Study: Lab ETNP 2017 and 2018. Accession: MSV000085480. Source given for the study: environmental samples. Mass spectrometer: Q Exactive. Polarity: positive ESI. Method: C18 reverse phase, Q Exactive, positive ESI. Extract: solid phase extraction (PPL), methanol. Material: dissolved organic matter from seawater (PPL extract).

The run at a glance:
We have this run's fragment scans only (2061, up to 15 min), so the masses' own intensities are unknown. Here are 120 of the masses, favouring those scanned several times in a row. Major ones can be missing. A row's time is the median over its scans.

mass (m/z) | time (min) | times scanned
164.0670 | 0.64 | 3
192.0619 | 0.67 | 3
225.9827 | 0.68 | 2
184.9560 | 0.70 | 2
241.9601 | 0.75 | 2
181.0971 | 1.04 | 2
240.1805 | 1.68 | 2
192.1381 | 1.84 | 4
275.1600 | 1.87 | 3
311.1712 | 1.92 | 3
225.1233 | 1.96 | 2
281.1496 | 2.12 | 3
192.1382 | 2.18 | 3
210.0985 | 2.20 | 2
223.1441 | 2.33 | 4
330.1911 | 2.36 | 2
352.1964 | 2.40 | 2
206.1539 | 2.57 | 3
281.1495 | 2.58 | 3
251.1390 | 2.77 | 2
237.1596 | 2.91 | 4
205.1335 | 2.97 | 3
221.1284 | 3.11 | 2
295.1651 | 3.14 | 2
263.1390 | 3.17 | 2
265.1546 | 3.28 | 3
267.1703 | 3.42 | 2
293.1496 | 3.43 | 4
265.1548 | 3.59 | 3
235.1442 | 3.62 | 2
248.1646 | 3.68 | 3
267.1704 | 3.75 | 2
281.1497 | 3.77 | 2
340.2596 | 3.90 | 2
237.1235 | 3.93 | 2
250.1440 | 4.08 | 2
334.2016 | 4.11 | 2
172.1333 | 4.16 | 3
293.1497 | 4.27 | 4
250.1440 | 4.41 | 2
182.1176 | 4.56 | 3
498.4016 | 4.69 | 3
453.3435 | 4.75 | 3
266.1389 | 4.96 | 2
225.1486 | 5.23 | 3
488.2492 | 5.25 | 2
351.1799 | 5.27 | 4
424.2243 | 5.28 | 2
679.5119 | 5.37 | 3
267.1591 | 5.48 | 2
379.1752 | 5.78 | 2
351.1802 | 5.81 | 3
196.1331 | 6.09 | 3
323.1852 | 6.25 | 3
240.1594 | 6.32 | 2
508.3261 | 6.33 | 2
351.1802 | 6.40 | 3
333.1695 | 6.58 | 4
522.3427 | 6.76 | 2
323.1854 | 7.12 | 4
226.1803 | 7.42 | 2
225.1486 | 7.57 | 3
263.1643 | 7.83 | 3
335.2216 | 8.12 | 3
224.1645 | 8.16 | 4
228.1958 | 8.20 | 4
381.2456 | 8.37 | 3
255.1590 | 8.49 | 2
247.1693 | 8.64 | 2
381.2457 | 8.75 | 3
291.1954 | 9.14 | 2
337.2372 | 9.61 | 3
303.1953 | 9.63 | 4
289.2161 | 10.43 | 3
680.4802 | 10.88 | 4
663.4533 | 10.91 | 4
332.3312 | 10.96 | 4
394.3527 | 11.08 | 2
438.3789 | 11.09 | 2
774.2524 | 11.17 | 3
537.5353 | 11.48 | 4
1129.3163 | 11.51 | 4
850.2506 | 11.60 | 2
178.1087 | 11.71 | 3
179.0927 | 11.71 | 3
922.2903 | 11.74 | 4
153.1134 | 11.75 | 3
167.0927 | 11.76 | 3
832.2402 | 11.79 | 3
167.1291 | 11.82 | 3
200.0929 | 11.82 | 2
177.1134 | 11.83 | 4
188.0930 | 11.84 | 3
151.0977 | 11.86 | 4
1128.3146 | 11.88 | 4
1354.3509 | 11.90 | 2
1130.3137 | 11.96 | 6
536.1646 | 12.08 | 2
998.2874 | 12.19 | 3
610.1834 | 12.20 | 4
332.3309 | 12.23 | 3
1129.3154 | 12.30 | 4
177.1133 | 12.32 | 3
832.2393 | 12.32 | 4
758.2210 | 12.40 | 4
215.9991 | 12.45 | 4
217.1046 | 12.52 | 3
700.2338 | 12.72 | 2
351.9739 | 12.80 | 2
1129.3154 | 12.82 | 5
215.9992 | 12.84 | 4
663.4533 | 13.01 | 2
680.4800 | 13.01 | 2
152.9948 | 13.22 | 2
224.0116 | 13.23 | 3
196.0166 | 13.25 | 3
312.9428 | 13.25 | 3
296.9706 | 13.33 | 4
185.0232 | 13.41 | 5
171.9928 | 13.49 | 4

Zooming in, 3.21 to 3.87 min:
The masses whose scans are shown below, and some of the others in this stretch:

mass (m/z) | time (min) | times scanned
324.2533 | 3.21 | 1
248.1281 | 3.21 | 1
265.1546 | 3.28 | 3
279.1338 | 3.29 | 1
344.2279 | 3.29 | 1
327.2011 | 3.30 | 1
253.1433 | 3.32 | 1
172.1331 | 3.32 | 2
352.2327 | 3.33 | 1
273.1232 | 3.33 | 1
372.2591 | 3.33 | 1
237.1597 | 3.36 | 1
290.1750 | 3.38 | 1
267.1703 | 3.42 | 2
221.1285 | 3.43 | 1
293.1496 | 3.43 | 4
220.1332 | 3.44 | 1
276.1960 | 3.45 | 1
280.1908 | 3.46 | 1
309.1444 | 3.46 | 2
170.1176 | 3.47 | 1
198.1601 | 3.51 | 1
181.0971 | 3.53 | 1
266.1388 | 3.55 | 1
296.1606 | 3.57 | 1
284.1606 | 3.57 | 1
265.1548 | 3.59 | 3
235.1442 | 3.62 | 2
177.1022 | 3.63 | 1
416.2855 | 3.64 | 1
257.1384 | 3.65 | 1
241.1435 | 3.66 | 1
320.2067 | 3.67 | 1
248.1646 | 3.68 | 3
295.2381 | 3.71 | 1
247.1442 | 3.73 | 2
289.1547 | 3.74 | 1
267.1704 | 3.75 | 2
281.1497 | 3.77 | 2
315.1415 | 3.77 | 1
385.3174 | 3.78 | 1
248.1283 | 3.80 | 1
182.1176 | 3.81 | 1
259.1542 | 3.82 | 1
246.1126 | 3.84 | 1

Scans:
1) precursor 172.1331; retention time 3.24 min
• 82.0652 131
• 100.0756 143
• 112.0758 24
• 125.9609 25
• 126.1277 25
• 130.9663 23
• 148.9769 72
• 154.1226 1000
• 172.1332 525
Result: C9H18NO2+; most likely C9H17NO2 as [M+H]+. No structure assigned.
Assigned peaks: 82.0652: C5H8N+ (loss of C4H10O2); 100.0756: C5H10NO+ (loss of C4H8O); 154.1226: C9H16NO+ (loss of H2O); 172.1332: C9H18NO2+ precursor

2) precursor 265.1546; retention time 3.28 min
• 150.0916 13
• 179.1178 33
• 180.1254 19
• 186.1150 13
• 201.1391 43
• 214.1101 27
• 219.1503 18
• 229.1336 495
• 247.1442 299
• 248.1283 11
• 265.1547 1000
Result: The ion is C14H21N2O3+.
Assigned peaks: 179.1178: C10H15N2O+ (loss of C4H6O2); 201.1391: C13H17N2+ (loss of CH2O2 + H2O); 229.1336: C14H17N2O+ (loss of 2 H2O); 247.1442: C14H19N2O2+ (loss of H2O); 265.1547: C14H21N2O3+ precursor

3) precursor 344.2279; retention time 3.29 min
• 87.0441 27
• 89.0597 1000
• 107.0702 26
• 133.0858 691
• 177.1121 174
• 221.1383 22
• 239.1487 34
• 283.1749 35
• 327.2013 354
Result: Best structure, with high confidence: heptaethylene glycol, OCCOCCOCCOCCOCCOCCOCCO (C14H30O8, [M+NH4]+). Likely class: Organooxygen compounds.
Ranked candidates for C14H30O8 [M+NH4]+: heptaethylene glycol, OCCOCCOCCOCCOCCOCCOCCO, p=0.96; other, p=0.04
Assigned peaks: 89.0597: C4H9O2+ (*CCOCCO); 133.0858: C6H13O3+ (*CCOCCOCCO); 177.1121: C8H17O4+ (*CCOCCOCCOCCO); 327.2013: C14H31O8+ (loss of NH3)

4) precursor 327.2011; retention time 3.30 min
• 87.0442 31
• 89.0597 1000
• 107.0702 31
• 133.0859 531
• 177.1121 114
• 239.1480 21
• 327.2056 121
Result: Elutes with scan 3, and together they fit one molecule, C14H30O8, as [M+NH4]+ there and [M+H]+ here. Best structure, with high confidence: heptaethylene glycol, OCCOCCOCCOCCOCCOCCOCCO (C14H30O8, [M+H]+). Likely class: Organooxygen compounds.
Ranked candidates for C14H30O8 [M+H]+: heptaethylene glycol, OCCOCCOCCOCCOCCOCCOCCO, p=0.98; other, p=0.02
Assigned peaks: 89.0597: C4H9O2+ (*CCOCCO); 133.0859: C6H13O3+ (*CCOCCOCCO); 177.1121: C8H17O4+ (*CCOCCOCCOCCO)

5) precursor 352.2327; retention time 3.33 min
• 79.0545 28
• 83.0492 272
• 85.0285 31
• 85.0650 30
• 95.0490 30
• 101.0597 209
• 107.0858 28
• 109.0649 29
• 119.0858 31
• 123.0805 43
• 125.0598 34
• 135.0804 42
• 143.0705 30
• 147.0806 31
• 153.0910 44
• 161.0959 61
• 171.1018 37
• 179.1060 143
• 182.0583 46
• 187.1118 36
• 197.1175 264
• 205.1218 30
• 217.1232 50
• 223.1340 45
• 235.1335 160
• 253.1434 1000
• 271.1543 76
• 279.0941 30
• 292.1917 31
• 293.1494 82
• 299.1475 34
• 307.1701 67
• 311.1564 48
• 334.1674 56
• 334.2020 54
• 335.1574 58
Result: Tentative composition C16H34NO7+. This spectrum alone may not be enough to confirm it.
Assigned peaks: 83.0492: C5H7O+; 101.0597: C5H9O2+; 123.0805: C8H11O+; 135.0804: C9H11O+; 153.0910: C9H13O2+; 161.0959: C11H13O+; 179.1060: C11H15O2+; 235.1335: C14H19O3+; 253.1434: C14H21O4+; 271.1543: C14H23O5+

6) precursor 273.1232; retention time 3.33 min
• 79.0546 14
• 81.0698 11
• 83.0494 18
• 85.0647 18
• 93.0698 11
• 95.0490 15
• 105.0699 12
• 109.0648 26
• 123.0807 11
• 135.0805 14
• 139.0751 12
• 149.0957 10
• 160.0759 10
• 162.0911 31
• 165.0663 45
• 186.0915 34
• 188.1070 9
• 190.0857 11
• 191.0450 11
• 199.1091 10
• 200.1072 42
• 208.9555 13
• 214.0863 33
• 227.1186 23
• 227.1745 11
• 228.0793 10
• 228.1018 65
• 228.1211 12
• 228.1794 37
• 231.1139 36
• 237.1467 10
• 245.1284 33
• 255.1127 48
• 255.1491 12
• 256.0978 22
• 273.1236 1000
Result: The ion is C15H17N2O3+.
Assigned peaks: 79.0546: C6H7+ (loss of C9H10N2O3); 81.0698: C6H9+ (loss of C9H8N2O3); 83.0494: C5H7O+ (loss of C10H10N2O2); 85.0647: C5H9O+ (loss of C10H8N2O2); 93.0698: C7H9+ (loss of C8H8N2O3); 95.0490: C6H7O+ (loss of C9H10N2O2); 105.0699: C8H9+ (loss of C7H8N2O3); 109.0648: C7H9O+ (loss of C8H8N2O2); 123.0807: C8H11O+ (loss of C7H6N2O2); 135.0805: C9H11O+ (loss of C6H6N2O2); 139.0751: C8H11O2+ (loss of C7H6N2O); 149.0957: C10H13O+ (loss of C5H4N2O2); 160.0759: C10H10NO+ (loss of C5H7NO2); 162.0911: C10H12NO+ (loss of C5H5NO2); 165.0663: C8H9N2O2+ (loss of C7H8O); 186.0915: C12H12NO+ (loss of C3H5NO2); 188.1070: C12H14NO+ (loss of C3H3NO2); 190.0857: C11H12NO2+ (loss of C4H5NO); 191.0450: C9H7N2O3+ (loss of C6H10); 200.1072: C13H14NO+ (loss of C2H3NO2); 214.0863: C13H12NO2+ (loss of C2H5NO); 227.1186: C14H15N2O+ (loss of CH2O2); 228.1018: C14H14NO2+ (loss of CH3NO); 245.1284: C14H17N2O2+ (loss of CO); 255.1127: C15H15N2O2+ (loss of H2O); 256.0978: C15H14NO3+ (loss of NH3); 273.1236: C15H17N2O3+ precursor

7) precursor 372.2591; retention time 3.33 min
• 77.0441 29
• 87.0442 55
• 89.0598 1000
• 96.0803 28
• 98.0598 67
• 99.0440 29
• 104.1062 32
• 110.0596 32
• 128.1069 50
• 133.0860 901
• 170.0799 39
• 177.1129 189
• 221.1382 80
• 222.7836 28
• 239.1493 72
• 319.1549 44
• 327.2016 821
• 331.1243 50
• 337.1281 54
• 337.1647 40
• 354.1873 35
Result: C16H38NO8+; most likely C16H34O8 as [M+NH4]+. No structure assigned. Likely class: Organooxygen compounds.
Ranked candidates for C16H34O8 [M+NH4]+: CCOCCOCCOCCOCCOCCOCCOCCO, p=0.20; other, p=0.80
Assigned peaks: 87.0442: C4H7O2+; 89.0598: C4H9O2+; 133.0860: C6H13O3+; 177.1129: C8H17O4+; 239.1493: C10H23O6+ (loss of C6H15NO2); 327.2016: C14H31O8+ (loss of C2H7N)

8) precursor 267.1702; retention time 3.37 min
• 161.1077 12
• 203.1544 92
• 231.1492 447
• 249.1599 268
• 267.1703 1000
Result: C14H23N2O3+; most likely C14H22N2O3 as [M+H]+. No structure assigned.
Assigned peaks: 203.1544: C13H19N2+ (loss of CH2O2 + H2O); 231.1492: C14H19N2O+ (loss of 2 H2O); 249.1599: C14H21N2O2+ (loss of H2O); 267.1703: C14H23N2O3+ precursor

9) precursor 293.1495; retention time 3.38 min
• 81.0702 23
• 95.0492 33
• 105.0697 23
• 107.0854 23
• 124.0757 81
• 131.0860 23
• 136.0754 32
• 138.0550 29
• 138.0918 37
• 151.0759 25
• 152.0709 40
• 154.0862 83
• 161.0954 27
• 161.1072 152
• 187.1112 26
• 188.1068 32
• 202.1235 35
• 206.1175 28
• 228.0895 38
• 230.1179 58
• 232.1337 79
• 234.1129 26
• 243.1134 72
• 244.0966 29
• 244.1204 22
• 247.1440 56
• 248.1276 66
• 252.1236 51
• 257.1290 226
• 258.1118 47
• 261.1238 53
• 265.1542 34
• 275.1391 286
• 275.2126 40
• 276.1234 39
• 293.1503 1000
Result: Tentative composition C15H21N2O4+.
Ranked candidates for C15H20N2O4 [M+H]+: Epiderstatin, CC1CC(C)C(O)=NC1=CC(=O)CC1CC(=O)N=C(O)C1, p=0.19; Bripiodionen, CC(C)C1OC(=C2C(=O)C(CC(N)=O)N=C2O)C=CC1C, p=0.07; other, p=0.74
Assigned peaks: 81.0702: C6H9+; 95.0492: C6H7O+ (loss of C9H14N2O3); 105.0697: C8H9+ (loss of C7H12N2O4); 107.0854: C8H11+ (loss of C7H10N2O4); 124.0757: C7H10NO+ (loss of C8H11NO3); 131.0860: C10H11+ (loss of C5H10N2O4); 136.0754: C8H10NO+ (loss of C7H11NO3); 138.0550: C7H8NO2+ (loss of C8H13NO2); 138.0918: C8H12NO+ (loss of C7H9NO3); 151.0759: C9H11O2+ (loss of C6H10N2O2); 152.0709: C8H10NO2+ (loss of C7H11NO2); 154.0862: C8H12NO2+ (loss of C7H9NO2); 161.0954: C11H13O+ (loss of C4H8N2O3); 161.1072: C10H13N2+ (loss of C5H8O4); 187.1112: C13H15O+ (loss of C2H6N2O3); 188.1068: C12H14NO+ (loss of C3H7NO3); 202.1235: C13H16NO+ (loss of C2H5NO3); 206.1175: C12H16NO2+ (loss of C3H5NO2); 228.0895: C13H12N2O2+•; 230.1179: C14H16NO2+ (loss of CH5NO2); 232.1337: C14H18NO2+ (loss of CH3NO2); 234.1129: C13H16NO3+ (loss of C2H5NO); 243.1134: C14H15N2O2+; 244.0966: C14H14NO3+; 247.1440: C14H19N2O2+ (loss of CH2O2); 248.1276: C14H18NO3+ (loss of CH3NO); 252.1236: C13H18NO4+ (loss of C2H3N); 257.1290: C15H17N2O2+ (loss of 2 H2O); 258.1118: C15H16NO3+ (loss of H2O + NH3); 261.1238: C14H17N2O3+ (loss of CH4O); 265.1542: C14H21N2O3+ (loss of CO); 275.1391: C15H19N2O3+ (loss of H2O); 276.1234: C15H18NO4+ (loss of NH3); 293.1503: C15H21N2O4+ precursor

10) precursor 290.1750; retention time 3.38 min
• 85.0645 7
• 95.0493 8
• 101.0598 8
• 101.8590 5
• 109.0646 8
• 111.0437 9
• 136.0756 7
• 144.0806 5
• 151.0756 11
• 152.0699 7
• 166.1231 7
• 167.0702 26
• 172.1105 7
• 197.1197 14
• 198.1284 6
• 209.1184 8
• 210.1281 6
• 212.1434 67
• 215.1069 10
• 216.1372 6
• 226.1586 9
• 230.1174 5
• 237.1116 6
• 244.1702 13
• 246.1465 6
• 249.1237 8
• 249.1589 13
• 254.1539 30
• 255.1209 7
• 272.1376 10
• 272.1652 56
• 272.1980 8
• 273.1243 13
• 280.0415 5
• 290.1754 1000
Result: The ion is C17H24NO3+.
Assigned peaks: 85.0645: C5H9O+; 95.0493: C6H7O+ (loss of C11H17NO2); 101.0598: C5H9O2+ (loss of C12H15NO); 109.0646: C7H9O+ (loss of C10H15NO2); 111.0437: C6H7O2+ (loss of C11H17NO); 136.0756: C8H10NO+ (loss of C9H14O2); 144.0806: C10H10N+ (loss of C7H14O3); 151.0756: C9H11O2+ (loss of C8H13NO); 152.0699: C8H10NO2+ (loss of C9H14O); 166.1231: C10H16NO+ (loss of C7H8O2); 167.0702: C9H11O3+ (loss of C8H13N); 197.1197: C14H15N+•; 198.1284: C14H16N+ (loss of C3H8O3); 210.1281: C15H16N+; 212.1434: C15H18N+ (loss of C2H6O3); 215.1069: C14H15O2+ (loss of C3H9NO); 226.1586: C16H20N+ (loss of CH2O2 + H2O); 230.1174: C14H16NO2+ (loss of C3H8O); 244.1702: C16H22NO+ (loss of CH2O2); 254.1539: C17H20NO+ (loss of 2 H2O); 272.1652: C17H22NO2+ (loss of H2O); 290.1754: C17H24NO3+ precursor

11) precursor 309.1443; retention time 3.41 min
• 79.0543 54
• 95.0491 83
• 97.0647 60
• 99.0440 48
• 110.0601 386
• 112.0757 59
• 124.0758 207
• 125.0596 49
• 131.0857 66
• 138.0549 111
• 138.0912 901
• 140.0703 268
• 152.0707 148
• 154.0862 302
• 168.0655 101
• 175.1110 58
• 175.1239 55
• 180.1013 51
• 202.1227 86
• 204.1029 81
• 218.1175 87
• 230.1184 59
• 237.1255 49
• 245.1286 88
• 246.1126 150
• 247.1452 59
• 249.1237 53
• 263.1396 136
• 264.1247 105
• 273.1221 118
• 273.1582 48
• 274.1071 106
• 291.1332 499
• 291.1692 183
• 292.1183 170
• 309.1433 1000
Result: The ion is C15H21N2O5+.
Assigned peaks: 79.0543: C6H7+; 95.0491: C6H7O+; 97.0647: C6H9O+; 99.0440: C5H7O2+; 110.0601: C6H8NO+ (loss of C9H13NO4); 112.0757: C6H10NO+ (loss of C9H11NO4); 124.0758: C7H10NO+ (loss of C8H11NO4); 125.0596: C7H9O2+ (loss of C8H12N2O3); 131.0857: C10H11+ (loss of C5H10N2O5); 138.0549: C7H8NO2+ (loss of C8H13NO3); 138.0912: C8H12NO+ (loss of C7H9NO4); 140.0703: C7H10NO2+ (loss of C8H11NO3); 152.0707: C8H10NO2+ (loss of C7H11NO3); 154.0862: C8H12NO2+ (loss of C7H9NO3); 168.0655: C8H10NO3+ (loss of C7H11NO2); 175.1110: C12H15O+ (loss of C3H6N2O4); 175.1239: C11H15N2+ (loss of C4H6O5); 180.1013: C10H14NO2+ (loss of C5H7NO3); 202.1227: C13H16NO+ (loss of C2H5NO4); 204.1029: C12H14NO2+ (loss of C3H7NO3); 218.1175: C13H16NO2+ (loss of C2H5NO3); 230.1184: C14H16NO2+ (loss of CH5NO3); 245.1286: C14H17N2O2+ (loss of CH2O2 + H2O); 246.1126: C14H16NO3+ (loss of CH5NO2); 249.1237: C13H17N2O3+ (loss of C2H4O2); 263.1396: C14H19N2O3+ (loss of CH2O2); 274.1071: C15H16NO4+ (loss of H2O + NH3); 291.1332: C15H19N2O4+ (loss of H2O); 292.1183: C15H18NO5+ (loss of NH3); 309.1433: C15H21N2O5+ precursor

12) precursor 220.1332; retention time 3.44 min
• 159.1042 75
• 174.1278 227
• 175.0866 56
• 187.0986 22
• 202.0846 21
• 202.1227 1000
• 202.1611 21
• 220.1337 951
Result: C13H18NO2+; most likely C13H17NO2 as [M+H]+. No structure assigned.
Assigned peaks: 174.1278: C12H16N+ (loss of CH2O2); 202.1227: C13H16NO+ (loss of H2O); 220.1337: C13H18NO2+ precursor

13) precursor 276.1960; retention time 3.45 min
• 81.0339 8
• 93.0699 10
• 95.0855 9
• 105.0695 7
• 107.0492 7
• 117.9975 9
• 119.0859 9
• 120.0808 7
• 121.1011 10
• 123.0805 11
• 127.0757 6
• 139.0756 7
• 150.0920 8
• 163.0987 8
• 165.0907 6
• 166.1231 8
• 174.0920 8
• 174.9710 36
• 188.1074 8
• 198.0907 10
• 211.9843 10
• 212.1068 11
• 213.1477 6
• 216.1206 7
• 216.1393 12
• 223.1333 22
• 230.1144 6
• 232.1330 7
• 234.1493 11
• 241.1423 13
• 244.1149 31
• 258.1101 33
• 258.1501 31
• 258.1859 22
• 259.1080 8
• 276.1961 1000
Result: Tentative composition C17H26NO2+.

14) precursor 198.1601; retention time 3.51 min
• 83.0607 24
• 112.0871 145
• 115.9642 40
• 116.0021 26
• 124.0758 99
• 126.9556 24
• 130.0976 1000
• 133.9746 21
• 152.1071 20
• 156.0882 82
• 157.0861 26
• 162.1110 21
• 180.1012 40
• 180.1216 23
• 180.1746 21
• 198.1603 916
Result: C10H20N3O+; most likely C10H19N3O as [M+H]+. No structure assigned.
Assigned peaks: 112.0871: C5H10N3+ (loss of C5H10O); 124.0758: C7H10NO+ (loss of C3H10N2); 130.0976: C5H12N3O+ (loss of C5H8); 198.1603: C10H20N3O+ precursor

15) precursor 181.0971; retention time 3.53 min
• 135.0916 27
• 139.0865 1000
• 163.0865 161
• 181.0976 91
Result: The ion is C9H13N2O2+.
Assigned peaks: 139.0865: C7H11N2O+ (loss of C2H2O); 163.0865: C9H11N2O+ (loss of H2O); 181.0976: C9H13N2O2+ precursor

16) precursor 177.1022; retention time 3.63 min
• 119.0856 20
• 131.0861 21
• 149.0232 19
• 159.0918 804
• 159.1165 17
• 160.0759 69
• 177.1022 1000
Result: The ion is C10H13N2O+.
Assigned peaks: 159.0918: C10H11N2+ (loss of H2O); 160.0759: C10H10NO+ (loss of NH3); 177.1022: C10H13N2O+ precursor

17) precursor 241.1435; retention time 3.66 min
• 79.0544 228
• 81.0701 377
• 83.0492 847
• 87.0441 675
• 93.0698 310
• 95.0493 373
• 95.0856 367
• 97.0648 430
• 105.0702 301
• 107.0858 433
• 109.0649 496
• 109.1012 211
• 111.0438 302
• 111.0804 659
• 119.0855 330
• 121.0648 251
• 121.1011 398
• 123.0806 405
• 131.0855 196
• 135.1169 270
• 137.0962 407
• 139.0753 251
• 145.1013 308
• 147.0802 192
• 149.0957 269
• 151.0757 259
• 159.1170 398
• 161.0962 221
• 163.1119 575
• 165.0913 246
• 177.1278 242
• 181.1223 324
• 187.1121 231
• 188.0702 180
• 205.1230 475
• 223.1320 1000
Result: Mass differences fit H2O to 223.1320, 2 H2O to 205.1230, C2H4O2 to 181.1223, C6H10O4 to 95.0856. Ranked ion formulas (unconfirmed): C13H21O4+, score 0.96. If right, neutral C13H20O4, [M+H]+. If C13H21O4+: assigned ions: 223.1320 C13H19O3+, 205.1230 C13H17O2+, 187.1121 C13H15O+, 181.1223 C11H17O2+, 177.1278 C12H17O+, 165.0913 C10H13O2+, 163.1119 C11H15O+, 161.0962 C11H13O+, 159.1170 C12H15+, 151.0757 C9H11O2+, 149.0957 C10H13O+, 147.0802 C10H11O+, 145.1013 C11H13+, 139.0753 C8H11O2+, 137.0962 C9H13O+, 135.1169 C10H15+, 131.0855 C10H11+, 123.0806 C8H11O+, 121.1011 C9H13+, 121.0648 C8H9O+, 119.0855 C9H11+, 111.0804 C7H11O+, 111.0438 C6H7O2+, 109.1012 C8H13+, 109.0649 C7H9O+, 107.0858 C8H11+, 105.0702 C8H9+, 97.0648 C6H9O+, 95.0856 C7H11+, 95.0493 C6H7O+, 93.0698 C7H9+, 87.0441 C4H7O2+, 83.0492 C5H7O+, 81.0701 C6H9+, 79.0544 C6H7+. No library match. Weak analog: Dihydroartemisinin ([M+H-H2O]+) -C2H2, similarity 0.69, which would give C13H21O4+.

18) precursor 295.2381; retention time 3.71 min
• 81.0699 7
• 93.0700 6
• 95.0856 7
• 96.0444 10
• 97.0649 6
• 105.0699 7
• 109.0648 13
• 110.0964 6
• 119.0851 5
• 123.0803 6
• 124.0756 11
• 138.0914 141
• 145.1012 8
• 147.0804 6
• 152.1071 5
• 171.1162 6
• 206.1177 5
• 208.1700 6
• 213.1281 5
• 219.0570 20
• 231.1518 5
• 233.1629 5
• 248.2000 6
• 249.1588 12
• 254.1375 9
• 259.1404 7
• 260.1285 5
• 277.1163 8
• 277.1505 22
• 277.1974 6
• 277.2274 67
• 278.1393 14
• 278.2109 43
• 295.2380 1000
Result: Tentative composition C17H31N2O2+.
Assigned peaks: 81.0699: C6H9+; 93.0700: C7H9+; 95.0856: C7H11+; 96.0444: C5H6NO+ (loss of C12H25NO); 97.0649: C6H9O+ (loss of C11H22N2O); 105.0699: C8H9+ (loss of C9H22N2O2); 109.0648: C7H9O+ (loss of C10H22N2O); 110.0964: C7H12N+ (loss of C10H19NO2); 123.0803: C8H11O+ (loss of C9H20N2O); 124.0756: C7H10NO+ (loss of C10H21NO); 138.0914: C8H12NO+ (loss of C9H19NO); 145.1012: C11H13+; 147.0804: C10H11O+; 208.1700: C13H22NO+ (loss of C4H9NO); 248.2000: C16H26NO+ (loss of CH5NO); 277.2274: C17H29N2O+ (loss of H2O); 278.2109: C17H28NO2+ (loss of NH3); 295.2380: C17H31N2O2+ precursor

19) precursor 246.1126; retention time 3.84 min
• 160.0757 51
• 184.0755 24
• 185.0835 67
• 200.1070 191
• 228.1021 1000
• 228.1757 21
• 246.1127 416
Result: The ion is C14H16NO3+.
Assigned peaks: 160.0757: C10H10NO+ (loss of C4H6O2); 200.1070: C13H14NO+ (loss of CH2O2); 228.1021: C14H14NO2+ (loss of H2O); 246.1127: C14H16NO3+ precursor

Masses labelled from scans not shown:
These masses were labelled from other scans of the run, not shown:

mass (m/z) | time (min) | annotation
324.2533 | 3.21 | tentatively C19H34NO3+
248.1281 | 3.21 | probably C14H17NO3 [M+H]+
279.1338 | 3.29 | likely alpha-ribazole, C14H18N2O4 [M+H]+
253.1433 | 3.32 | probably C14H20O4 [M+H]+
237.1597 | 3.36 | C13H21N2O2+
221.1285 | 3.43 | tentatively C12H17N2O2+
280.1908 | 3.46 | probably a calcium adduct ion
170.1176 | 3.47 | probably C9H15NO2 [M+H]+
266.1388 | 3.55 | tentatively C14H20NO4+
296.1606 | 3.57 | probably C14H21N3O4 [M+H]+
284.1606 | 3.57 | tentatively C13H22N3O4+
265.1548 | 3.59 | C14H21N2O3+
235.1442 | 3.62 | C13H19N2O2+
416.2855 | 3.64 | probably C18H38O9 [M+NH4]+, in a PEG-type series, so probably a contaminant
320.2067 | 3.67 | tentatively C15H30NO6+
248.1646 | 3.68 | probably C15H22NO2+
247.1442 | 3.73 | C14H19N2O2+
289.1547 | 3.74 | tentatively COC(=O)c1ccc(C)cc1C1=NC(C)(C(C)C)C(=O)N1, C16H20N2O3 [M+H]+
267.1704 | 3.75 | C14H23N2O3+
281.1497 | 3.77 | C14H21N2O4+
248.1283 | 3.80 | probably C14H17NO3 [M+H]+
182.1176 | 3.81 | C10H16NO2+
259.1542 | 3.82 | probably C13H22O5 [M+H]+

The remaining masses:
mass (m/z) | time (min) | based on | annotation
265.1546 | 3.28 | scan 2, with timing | probably [M+NH4]+ of the molecule that gives 248.1281 (C14H17NO3)
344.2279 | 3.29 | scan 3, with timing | probably [M+NH4]+ of the molecule that gives 327.2011 (heptaethylene glycol), usually a lab contaminant
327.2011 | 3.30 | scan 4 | heptaethylene glycol, C14H30O8 [M+H]+, usually a lab contaminant
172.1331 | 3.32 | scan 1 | probably C9H17NO2 [M+H]+
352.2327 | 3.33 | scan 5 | tentatively C16H34NO7+
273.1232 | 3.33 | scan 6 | C15H17N2O3+
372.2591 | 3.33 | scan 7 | probably C16H34O8 [M+NH4]+, in a PEG-type series, so probably a contaminant
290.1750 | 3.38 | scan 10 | C17H24NO3+
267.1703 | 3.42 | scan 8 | probably C14H22N2O3 [M+H]+
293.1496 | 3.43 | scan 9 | tentatively C15H21N2O4+
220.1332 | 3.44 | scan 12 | probably C13H17NO2 [M+H]+
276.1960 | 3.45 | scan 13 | tentatively C17H26NO2+
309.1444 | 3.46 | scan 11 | C15H21N2O5+
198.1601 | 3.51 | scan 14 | probably C10H19N3O [M+H]+
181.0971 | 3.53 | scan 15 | C9H13N2O2+
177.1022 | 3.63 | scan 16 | C10H13N2O+
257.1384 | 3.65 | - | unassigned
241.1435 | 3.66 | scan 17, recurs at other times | unassigned (perhaps background, or a peak's tail)
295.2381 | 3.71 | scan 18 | tentatively C17H31N2O2+
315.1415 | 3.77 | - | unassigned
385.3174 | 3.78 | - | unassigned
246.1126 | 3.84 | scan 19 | C14H16NO3+

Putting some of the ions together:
- At 3.21 min, 2 masses probably come from one molecule, C14H17NO3: 248.1281 [M+H]+ and 265.1546 [M+NH4]+.
- At 3.30 min, 2 masses probably come from one molecule, heptaethylene glycol (C14H30O8), usually a lab contaminant: 327.2011 [M+H]+ and 344.2279 [M+NH4]+.